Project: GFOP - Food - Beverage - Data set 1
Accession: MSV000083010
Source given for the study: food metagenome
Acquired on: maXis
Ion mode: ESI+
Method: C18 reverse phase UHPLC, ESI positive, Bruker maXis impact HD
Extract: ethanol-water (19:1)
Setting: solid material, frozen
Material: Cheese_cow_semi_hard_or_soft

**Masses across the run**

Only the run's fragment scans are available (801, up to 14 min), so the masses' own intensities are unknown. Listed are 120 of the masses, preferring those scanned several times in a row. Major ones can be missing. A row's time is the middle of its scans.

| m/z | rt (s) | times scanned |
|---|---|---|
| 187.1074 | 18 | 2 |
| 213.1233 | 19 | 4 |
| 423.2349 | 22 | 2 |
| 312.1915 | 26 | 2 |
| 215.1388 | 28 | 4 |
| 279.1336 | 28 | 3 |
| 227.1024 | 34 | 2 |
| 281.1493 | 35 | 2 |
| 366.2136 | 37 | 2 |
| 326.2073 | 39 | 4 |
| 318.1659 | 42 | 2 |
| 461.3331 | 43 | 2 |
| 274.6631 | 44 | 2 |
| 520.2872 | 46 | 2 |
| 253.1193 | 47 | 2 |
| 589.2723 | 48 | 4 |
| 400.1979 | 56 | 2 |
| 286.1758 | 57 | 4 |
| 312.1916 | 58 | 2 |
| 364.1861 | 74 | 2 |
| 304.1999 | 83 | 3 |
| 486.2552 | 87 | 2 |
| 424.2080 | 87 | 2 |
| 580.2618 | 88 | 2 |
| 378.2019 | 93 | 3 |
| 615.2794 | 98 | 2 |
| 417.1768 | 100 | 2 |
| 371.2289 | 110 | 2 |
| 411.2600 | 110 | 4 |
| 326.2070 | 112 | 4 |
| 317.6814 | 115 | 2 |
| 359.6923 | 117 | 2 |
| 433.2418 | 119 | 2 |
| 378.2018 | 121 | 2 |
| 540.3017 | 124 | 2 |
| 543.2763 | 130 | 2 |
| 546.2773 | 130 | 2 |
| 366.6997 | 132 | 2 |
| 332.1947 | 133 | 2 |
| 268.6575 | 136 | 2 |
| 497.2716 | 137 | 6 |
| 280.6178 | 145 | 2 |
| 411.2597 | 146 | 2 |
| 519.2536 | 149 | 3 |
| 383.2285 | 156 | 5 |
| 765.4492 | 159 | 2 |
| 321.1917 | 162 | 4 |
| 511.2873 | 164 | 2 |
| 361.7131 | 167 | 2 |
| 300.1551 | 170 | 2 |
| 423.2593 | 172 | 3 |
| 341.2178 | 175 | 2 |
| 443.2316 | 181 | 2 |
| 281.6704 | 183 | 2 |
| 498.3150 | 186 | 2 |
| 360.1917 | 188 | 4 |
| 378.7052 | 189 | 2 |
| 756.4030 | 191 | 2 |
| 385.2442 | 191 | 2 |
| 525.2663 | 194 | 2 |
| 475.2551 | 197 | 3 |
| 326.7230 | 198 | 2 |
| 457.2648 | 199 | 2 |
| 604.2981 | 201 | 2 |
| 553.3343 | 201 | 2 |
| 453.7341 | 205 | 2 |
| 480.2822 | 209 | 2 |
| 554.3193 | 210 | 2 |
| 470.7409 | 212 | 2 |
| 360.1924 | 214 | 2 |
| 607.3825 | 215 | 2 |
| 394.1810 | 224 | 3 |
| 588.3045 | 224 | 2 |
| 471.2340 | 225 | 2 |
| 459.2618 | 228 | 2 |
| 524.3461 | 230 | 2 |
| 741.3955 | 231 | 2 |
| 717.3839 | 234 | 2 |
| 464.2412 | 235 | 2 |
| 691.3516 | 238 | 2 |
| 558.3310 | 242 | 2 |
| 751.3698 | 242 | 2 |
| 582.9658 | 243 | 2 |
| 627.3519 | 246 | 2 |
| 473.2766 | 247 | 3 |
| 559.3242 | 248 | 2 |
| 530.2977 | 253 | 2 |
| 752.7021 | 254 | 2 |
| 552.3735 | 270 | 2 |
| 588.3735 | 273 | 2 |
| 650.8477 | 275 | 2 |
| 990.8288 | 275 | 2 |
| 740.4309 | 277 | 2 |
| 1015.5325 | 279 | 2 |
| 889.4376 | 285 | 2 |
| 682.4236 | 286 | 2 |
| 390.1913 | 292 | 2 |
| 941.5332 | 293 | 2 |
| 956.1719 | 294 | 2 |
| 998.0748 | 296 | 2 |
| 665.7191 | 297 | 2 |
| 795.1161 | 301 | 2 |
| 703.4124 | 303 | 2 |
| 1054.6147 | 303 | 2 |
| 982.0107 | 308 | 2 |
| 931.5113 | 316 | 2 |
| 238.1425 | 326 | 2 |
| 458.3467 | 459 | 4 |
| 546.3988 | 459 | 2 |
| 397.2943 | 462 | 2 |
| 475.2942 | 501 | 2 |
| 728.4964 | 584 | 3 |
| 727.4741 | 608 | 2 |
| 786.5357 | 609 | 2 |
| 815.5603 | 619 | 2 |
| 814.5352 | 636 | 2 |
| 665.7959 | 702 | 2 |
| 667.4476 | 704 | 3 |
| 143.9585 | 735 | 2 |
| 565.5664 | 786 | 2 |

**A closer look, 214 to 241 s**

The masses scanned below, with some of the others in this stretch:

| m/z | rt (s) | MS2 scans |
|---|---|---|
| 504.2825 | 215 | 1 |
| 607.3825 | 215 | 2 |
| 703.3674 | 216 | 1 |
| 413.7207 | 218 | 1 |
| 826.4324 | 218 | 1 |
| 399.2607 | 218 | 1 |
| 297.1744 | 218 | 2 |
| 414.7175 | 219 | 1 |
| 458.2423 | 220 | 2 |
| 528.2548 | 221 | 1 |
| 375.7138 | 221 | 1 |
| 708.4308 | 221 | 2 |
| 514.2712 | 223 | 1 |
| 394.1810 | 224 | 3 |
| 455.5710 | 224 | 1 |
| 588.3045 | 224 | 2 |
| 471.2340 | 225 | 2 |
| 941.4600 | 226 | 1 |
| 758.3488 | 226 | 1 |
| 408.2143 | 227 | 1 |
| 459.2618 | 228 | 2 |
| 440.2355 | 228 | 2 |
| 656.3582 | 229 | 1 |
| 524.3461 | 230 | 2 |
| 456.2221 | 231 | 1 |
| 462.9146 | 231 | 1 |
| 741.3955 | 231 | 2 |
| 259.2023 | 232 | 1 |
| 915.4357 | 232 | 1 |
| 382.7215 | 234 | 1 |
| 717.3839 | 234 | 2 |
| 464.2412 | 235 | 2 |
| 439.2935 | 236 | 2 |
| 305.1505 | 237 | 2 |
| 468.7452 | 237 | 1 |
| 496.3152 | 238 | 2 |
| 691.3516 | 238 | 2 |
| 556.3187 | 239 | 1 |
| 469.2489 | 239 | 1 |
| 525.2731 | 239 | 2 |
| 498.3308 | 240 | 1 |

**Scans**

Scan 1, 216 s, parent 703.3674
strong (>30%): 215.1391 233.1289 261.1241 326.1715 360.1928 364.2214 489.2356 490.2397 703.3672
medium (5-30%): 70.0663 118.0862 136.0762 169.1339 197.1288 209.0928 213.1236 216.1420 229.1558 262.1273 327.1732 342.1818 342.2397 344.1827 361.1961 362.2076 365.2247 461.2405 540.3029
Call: Low-mass fragments fit 169.1339 C9H17N2O+, 118.0862 C5H12NO2+. Formula: undetermined. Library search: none.

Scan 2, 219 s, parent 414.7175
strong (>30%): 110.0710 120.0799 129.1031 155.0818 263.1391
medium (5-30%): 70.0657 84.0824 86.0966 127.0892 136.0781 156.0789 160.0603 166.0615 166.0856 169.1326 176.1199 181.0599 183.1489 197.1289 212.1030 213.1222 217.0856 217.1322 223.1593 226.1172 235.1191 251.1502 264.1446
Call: Low-mass fragments fit 160.0603 C6H10NO4+, 155.0818 C7H11N2O2+, 110.0710 C5H8N3+, 86.0966 C5H12N+. Formula: undetermined. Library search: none.

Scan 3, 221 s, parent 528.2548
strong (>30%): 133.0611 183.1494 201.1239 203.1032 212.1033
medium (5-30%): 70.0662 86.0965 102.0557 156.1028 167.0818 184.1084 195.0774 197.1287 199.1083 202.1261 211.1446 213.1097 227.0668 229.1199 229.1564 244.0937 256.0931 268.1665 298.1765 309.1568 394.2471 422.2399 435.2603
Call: Low-mass fragments fit 167.0818 C8H11N2O2+, 86.0965 C5H12N+. Formula: undetermined. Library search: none.

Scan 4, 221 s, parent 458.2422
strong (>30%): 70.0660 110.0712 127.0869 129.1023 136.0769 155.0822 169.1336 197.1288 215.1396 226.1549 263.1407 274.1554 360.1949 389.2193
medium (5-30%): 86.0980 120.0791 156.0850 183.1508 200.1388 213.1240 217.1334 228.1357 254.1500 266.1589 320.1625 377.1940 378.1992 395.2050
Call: Low-mass fragments fit 169.1336 C9H17N2O+, 129.1023 C6H13N2O+, 127.0869 C6H11N2O+, 110.0712 C5H8N3+. Formula: undetermined. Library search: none.

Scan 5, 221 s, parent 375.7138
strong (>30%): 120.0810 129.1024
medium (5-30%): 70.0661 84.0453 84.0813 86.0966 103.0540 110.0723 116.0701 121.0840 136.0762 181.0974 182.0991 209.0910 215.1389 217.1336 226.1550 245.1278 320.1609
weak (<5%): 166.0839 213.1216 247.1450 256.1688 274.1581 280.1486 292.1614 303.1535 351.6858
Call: Low-mass fragments fit 129.1024 C6H13N2O+, 116.0701 C5H10NO2+, 103.0540 C8H7+, 86.0966 C5H12N+, 84.0813 C5H10N+. Formula: undetermined. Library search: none.

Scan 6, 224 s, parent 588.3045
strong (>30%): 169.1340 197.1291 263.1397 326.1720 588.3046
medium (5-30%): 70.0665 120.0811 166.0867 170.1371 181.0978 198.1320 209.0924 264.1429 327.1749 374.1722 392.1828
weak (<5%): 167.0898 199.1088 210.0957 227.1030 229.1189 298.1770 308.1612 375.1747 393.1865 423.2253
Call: Ion formula C29H42N5O8+; adduct and structure open.
Fragment ions:
  588.3046 = C29H42N5O8+ (precursor)
  374.1722 = C21H26O6+•
  326.1720 = C17H26O6+•
  209.0924 = C10H13N2O3+
  197.1291 = C10H17N2O2+
  181.0978 = C9H13N2O2+
  169.1340 = C9H17N2O+
  166.0867 = C9H12NO2+

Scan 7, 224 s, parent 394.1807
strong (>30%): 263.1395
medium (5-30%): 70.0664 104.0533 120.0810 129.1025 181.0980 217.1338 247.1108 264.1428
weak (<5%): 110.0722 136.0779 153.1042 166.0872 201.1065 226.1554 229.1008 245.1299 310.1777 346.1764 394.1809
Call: Likely Met-Pro-Phe, CSCCC(N)C(=O)N1CCCC1C(=O)NC(Cc1ccccc1)C(=O)O or a close isomer (C19H27N3O4S, [M+H]+).
Fragment ions:
  394.1809 = C19H28N3O4S+ (precursor)
  263.1395 = C14H19N2O3+ (loss of C5H9NOS)
  226.1554 = C11H20N3O2+ (loss of C8H8O2S)
  217.1338 = C13H17N2O+ (loss of C6H11NO3S)
  129.1025 = C6H13N2O+
  104.0533 = C4H10NS+

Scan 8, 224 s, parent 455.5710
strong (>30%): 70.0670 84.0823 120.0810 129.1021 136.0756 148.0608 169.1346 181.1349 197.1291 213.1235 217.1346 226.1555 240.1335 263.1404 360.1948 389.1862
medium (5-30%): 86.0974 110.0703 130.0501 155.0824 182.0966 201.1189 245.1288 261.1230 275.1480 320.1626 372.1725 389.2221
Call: Low-mass fragments fit 136.0756 C8H10NO+, 130.0501 C5H8NO3+, 129.1021 C6H13N2O+. Formula: undetermined. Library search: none.

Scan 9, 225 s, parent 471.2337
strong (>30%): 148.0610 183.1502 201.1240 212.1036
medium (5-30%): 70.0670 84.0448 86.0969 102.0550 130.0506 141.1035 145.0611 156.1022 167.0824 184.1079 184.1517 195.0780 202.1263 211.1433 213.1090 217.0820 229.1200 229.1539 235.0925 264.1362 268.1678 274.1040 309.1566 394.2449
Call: Low-mass fragments fit 156.1022 C8H14NO2+, 145.0611 C5H9N2O3+, 102.0550 C4H8NO2+, 86.0969 C5H12N+, 84.0448 C4H6NO+. Formula: undetermined. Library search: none.

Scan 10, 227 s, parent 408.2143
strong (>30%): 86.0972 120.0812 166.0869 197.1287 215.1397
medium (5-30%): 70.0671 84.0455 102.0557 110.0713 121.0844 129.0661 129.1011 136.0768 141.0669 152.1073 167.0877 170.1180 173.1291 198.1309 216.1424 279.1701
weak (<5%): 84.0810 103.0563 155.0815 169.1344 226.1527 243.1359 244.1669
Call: Tentatively Glu-Ile-Phe, CCC(C)C(NC(=O)C(N)CCC(=O)O)C(=O)NC(Cc1ccccc1)C(=O)O or a related isomer (C20H29N3O6, [M+H]+).
Fragment ions:
  279.1701 = C15H23N2O3+ (loss of C5H7NO3)
  215.1397 = C10H19N2O3+ (loss of C10H11NO3)
  197.1287 = C10H17N2O2+
  173.1291 = C8H17N2O2+
  170.1180 = C9H16NO2+
  166.0869 = C9H12NO2+
  152.1073 = C9H14NO+
  129.1011 = C6H13N2O+
  129.0661 = C5H9N2O2+
  110.0713 = C5H8N3+
  102.0557 = C4H8NO2+
  86.0972 = C5H12N+

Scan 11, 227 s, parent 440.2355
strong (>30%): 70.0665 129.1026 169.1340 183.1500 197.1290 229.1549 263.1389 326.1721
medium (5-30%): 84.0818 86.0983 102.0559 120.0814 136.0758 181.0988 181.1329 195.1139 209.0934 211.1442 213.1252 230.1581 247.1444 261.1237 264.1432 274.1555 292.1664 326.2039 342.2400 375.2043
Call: Low-mass fragments fit 136.0758 C8H10NO+, 129.1026 C6H13N2O+. Formula: undetermined. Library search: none.

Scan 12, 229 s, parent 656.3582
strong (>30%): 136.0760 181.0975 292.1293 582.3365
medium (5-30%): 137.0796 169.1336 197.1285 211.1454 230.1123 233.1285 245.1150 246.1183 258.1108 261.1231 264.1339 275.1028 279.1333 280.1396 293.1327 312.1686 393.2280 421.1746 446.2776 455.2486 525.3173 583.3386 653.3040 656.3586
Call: Low-mass fragments fit 169.1336 C9H17N2O+, 136.0760 C8H10NO+. Formula: undetermined. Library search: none.

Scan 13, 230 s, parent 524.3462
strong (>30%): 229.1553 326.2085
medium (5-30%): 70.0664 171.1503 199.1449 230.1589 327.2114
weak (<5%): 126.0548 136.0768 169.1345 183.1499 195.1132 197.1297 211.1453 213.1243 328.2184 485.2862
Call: Ion C26H46N5O6+, likely [M+H]+ of C26H45N5O6; structure open.
Chance of each structure for C26H45N5O6 [M+H]+:
  CC(C)CC(NC(=O)C1CCCN1C(=O)C1CCCN1C(=O)C(NC(=O)C(N)C(C)C)C(C)C)C(=O)O (in silico): 13%
  CCC(C)C(NC(=O)C1CCCN1C(=O)C1CCCN1C(=O)C(NC(=O)C(N)C(C)C)C(C)C)C(=O)O (in silico): 5%
  not listed: 82%
Fragment ions:
  326.2085 = C18H30O5+•
  229.1553 = C11H21N2O3+
  126.0548 = C6H8NO2+

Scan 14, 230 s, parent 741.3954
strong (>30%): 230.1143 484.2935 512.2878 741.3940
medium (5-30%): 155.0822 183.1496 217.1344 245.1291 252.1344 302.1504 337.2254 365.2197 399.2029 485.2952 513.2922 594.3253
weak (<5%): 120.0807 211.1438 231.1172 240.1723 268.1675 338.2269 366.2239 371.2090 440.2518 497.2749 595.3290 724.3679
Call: Tentatively CCC(C)C(NC(=O)C1CCCN1C(=O)CNC(=O)C1CCCN1C(=O)C(N)Cc1ccccc1)C(=O)N1CCCC1C(=O)NC(CC(N)=O)C(=O)O or a related isomer (C36H52N8O9, [M+H]+).
Fragment ions:
  741.3940 = C36H53N8O9+ (precursor)
  724.3679 = C36H50N7O9+ (loss of NH3)
  365.2197 = C19H25N8+
  302.1504 = C16H20N3O3+
  252.1344 = C12H18N3O3+
  245.1291 = C14H17N2O2+
  230.1143 = C10H12N7+
  211.1438 = C11H19N2O2+
  183.1496 = C10H19N2O+
  155.0822 = C7H11N2O2+

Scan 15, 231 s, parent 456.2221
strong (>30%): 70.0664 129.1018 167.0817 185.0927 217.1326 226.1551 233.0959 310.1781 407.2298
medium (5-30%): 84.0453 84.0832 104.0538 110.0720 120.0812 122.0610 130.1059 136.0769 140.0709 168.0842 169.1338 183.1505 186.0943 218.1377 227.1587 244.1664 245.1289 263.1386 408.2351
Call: Low-mass fragments fit 169.1338 C9H17N2O+, 167.0817 C8H11N2O2+, 140.0709 C7H10NO2+, 129.1018 C6H13N2O+. Formula: undetermined. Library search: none.

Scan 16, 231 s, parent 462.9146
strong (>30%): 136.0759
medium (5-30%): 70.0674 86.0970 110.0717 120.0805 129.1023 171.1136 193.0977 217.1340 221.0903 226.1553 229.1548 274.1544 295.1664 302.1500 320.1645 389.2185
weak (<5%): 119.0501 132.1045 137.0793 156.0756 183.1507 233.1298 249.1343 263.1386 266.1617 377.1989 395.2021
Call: Low-mass fragments fit 136.0759 C8H10NO+, 129.1023 C6H13N2O+. Formula: undetermined. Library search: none.

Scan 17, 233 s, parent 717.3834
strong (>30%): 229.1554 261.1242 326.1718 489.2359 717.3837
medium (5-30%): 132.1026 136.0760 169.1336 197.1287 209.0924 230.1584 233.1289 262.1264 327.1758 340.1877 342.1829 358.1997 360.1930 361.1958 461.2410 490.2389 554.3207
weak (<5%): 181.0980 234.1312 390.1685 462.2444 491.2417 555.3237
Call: Low-mass fragments fit 169.1336 C9H17N2O+, 136.0760 C8H10NO+. Formula: undetermined. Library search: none.

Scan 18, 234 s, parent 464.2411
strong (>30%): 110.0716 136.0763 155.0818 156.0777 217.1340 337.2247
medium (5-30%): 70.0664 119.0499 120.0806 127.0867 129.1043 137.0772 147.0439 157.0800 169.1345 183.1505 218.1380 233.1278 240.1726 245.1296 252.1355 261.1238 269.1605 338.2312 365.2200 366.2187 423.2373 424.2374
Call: Low-mass fragments fit 155.0818 C7H11N2O2+, 127.0867 C6H11N2O+. Formula: undetermined. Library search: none.

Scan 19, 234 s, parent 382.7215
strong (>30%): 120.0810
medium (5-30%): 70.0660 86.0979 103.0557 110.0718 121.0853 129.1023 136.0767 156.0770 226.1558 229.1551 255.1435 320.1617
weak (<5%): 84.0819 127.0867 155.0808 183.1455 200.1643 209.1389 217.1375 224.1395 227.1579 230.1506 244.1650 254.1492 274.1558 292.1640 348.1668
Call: Low-mass fragments fit 129.1023 C6H13N2O+. Formula: undetermined. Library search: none.

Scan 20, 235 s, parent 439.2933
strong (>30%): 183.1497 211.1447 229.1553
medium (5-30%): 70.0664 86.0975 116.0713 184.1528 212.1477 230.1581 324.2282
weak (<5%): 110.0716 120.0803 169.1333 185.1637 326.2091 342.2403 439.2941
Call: Ion C22H39N4O5+, likely [M+H]+ of C22H38N4O5; structure open.
Chance of each structure for C22H38N4O5 [M+H]+:
  CC(C)CC(N)C(=O)N1CCCC1C(=O)N1CCCC1C(=O)NC(CC(C)C)C(=O)O: 4%
  CCC(C)C(NC(=O)C1CCCN1C(=O)C1CCCN1C(=O)C(N)CC(C)C)C(=O)O (in silico): 4%
  CCC(C)C(N)C(=O)N1CCCC1C(=O)N1CCCC1C(=O)NC(C(=O)O)C(C)CC (in silico): 3%
  CCC(C)C(N)C(=O)N1CCCC1C(=O)N1CCCC1C(=O)NC(CC(C)C)C(=O)O (in silico): 3%
  not listed: 86%
Fragment ions:
  439.2941 = C22H39N4O5+ (precursor)
  324.2282 = C17H30N3O3+ (loss of C5H9NO2)
  229.1553 = C11H21N2O3+
  211.1447 = C11H19N2O2+
  183.1497 = C10H19N2O+
  116.0713 = C5H10NO2+

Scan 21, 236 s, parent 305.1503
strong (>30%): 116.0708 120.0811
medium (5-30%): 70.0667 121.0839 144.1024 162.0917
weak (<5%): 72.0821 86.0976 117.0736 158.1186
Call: Ion C16H21N2O4+, likely [M+H]+ of C16H20N2O4; structure open.
Fragment ions:
  162.0917 = C10H12NO+ (loss of C6H9NO3)
  144.1024 = C7H14NO2+ (loss of C9H7NO2)
  116.0708 = C5H10NO2+ (loss of C11H11NO2)

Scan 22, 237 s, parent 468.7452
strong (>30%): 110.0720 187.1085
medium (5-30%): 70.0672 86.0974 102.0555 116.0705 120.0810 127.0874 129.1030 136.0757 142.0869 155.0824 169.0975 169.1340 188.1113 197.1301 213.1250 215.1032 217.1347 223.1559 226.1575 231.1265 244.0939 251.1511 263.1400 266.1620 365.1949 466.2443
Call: Low-mass fragments fit 169.0975 C8H13N2O2+, 136.0757 C8H10NO+, 116.0705 C5H10NO2+. Formula: undetermined. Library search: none.

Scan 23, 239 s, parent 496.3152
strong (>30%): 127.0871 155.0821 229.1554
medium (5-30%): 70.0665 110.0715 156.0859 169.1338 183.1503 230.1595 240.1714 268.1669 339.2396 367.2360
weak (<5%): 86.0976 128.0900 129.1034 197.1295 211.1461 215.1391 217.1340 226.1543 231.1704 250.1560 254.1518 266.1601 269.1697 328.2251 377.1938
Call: Ion C24H42N5O6+, likely [M+H]+ of C24H41N5O6; structure open.
Fragment ions:
  339.2396 = C17H31N4O3+ (loss of C7H11NO3)
  231.1704 = C11H23N2O3+
  215.1391 = C10H19N2O3+
  169.1338 = C9H17N2O+
  155.0821 = C7H11N2O2+
  127.0871 = C6H11N2O+
  110.0715 = C5H8N3+

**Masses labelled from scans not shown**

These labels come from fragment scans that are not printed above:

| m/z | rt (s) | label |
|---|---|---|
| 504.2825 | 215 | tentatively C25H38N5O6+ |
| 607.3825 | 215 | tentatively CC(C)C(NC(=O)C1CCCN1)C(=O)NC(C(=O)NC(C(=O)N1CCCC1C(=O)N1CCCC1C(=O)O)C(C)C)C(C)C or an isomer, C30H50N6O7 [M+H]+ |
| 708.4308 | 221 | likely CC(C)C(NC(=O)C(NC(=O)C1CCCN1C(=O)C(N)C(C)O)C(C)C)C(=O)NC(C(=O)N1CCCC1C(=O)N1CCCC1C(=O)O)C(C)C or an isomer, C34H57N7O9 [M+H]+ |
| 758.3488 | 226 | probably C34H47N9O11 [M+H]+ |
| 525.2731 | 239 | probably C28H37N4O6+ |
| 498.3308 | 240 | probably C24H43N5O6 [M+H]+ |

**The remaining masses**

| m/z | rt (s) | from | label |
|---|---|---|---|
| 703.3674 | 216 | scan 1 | unassigned |
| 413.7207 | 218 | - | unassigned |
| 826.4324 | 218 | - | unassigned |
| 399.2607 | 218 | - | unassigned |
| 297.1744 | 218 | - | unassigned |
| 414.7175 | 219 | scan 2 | unassigned |
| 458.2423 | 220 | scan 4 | unassigned |
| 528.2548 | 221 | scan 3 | unassigned |
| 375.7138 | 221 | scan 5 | unassigned |
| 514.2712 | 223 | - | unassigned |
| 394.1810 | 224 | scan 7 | likely Met-Pro-Phe or an isomer, C19H27N3O4S [M+H]+ |
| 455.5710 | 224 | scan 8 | unassigned |
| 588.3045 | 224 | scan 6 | C29H42N5O8+ |
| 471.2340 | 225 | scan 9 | unassigned |
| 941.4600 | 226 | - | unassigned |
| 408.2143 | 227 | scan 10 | tentatively Glu-Ile-Phe or an isomer, C20H29N3O6 [M+H]+ |
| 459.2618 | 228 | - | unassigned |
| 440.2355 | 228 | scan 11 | unassigned |
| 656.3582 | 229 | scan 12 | unassigned |
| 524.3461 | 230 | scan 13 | probably C26H45N5O6 [M+H]+ |
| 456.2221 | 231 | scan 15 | unassigned |
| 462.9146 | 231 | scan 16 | unassigned |
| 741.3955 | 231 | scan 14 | tentatively CCC(C)C(NC(=O)C1CCCN1C(=O)CNC(=O)C1CCCN1C(=O)C(N)Cc1ccccc1)C(=O)N1CCCC1C(=O)NC(CC(N)=O)C(=O)O or an isomer, C36H52N8O9 [M+H]+ |
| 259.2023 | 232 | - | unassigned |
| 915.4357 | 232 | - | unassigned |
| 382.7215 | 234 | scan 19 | unassigned |
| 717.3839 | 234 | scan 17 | unassigned |
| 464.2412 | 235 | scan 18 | unassigned |
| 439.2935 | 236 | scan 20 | probably C22H38N4O5 [M+H]+ |
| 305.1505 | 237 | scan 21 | probably C16H20N2O4 [M+H]+ |
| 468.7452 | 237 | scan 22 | unassigned |
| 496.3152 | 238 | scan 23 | probably C24H41N5O6 [M+H]+ |
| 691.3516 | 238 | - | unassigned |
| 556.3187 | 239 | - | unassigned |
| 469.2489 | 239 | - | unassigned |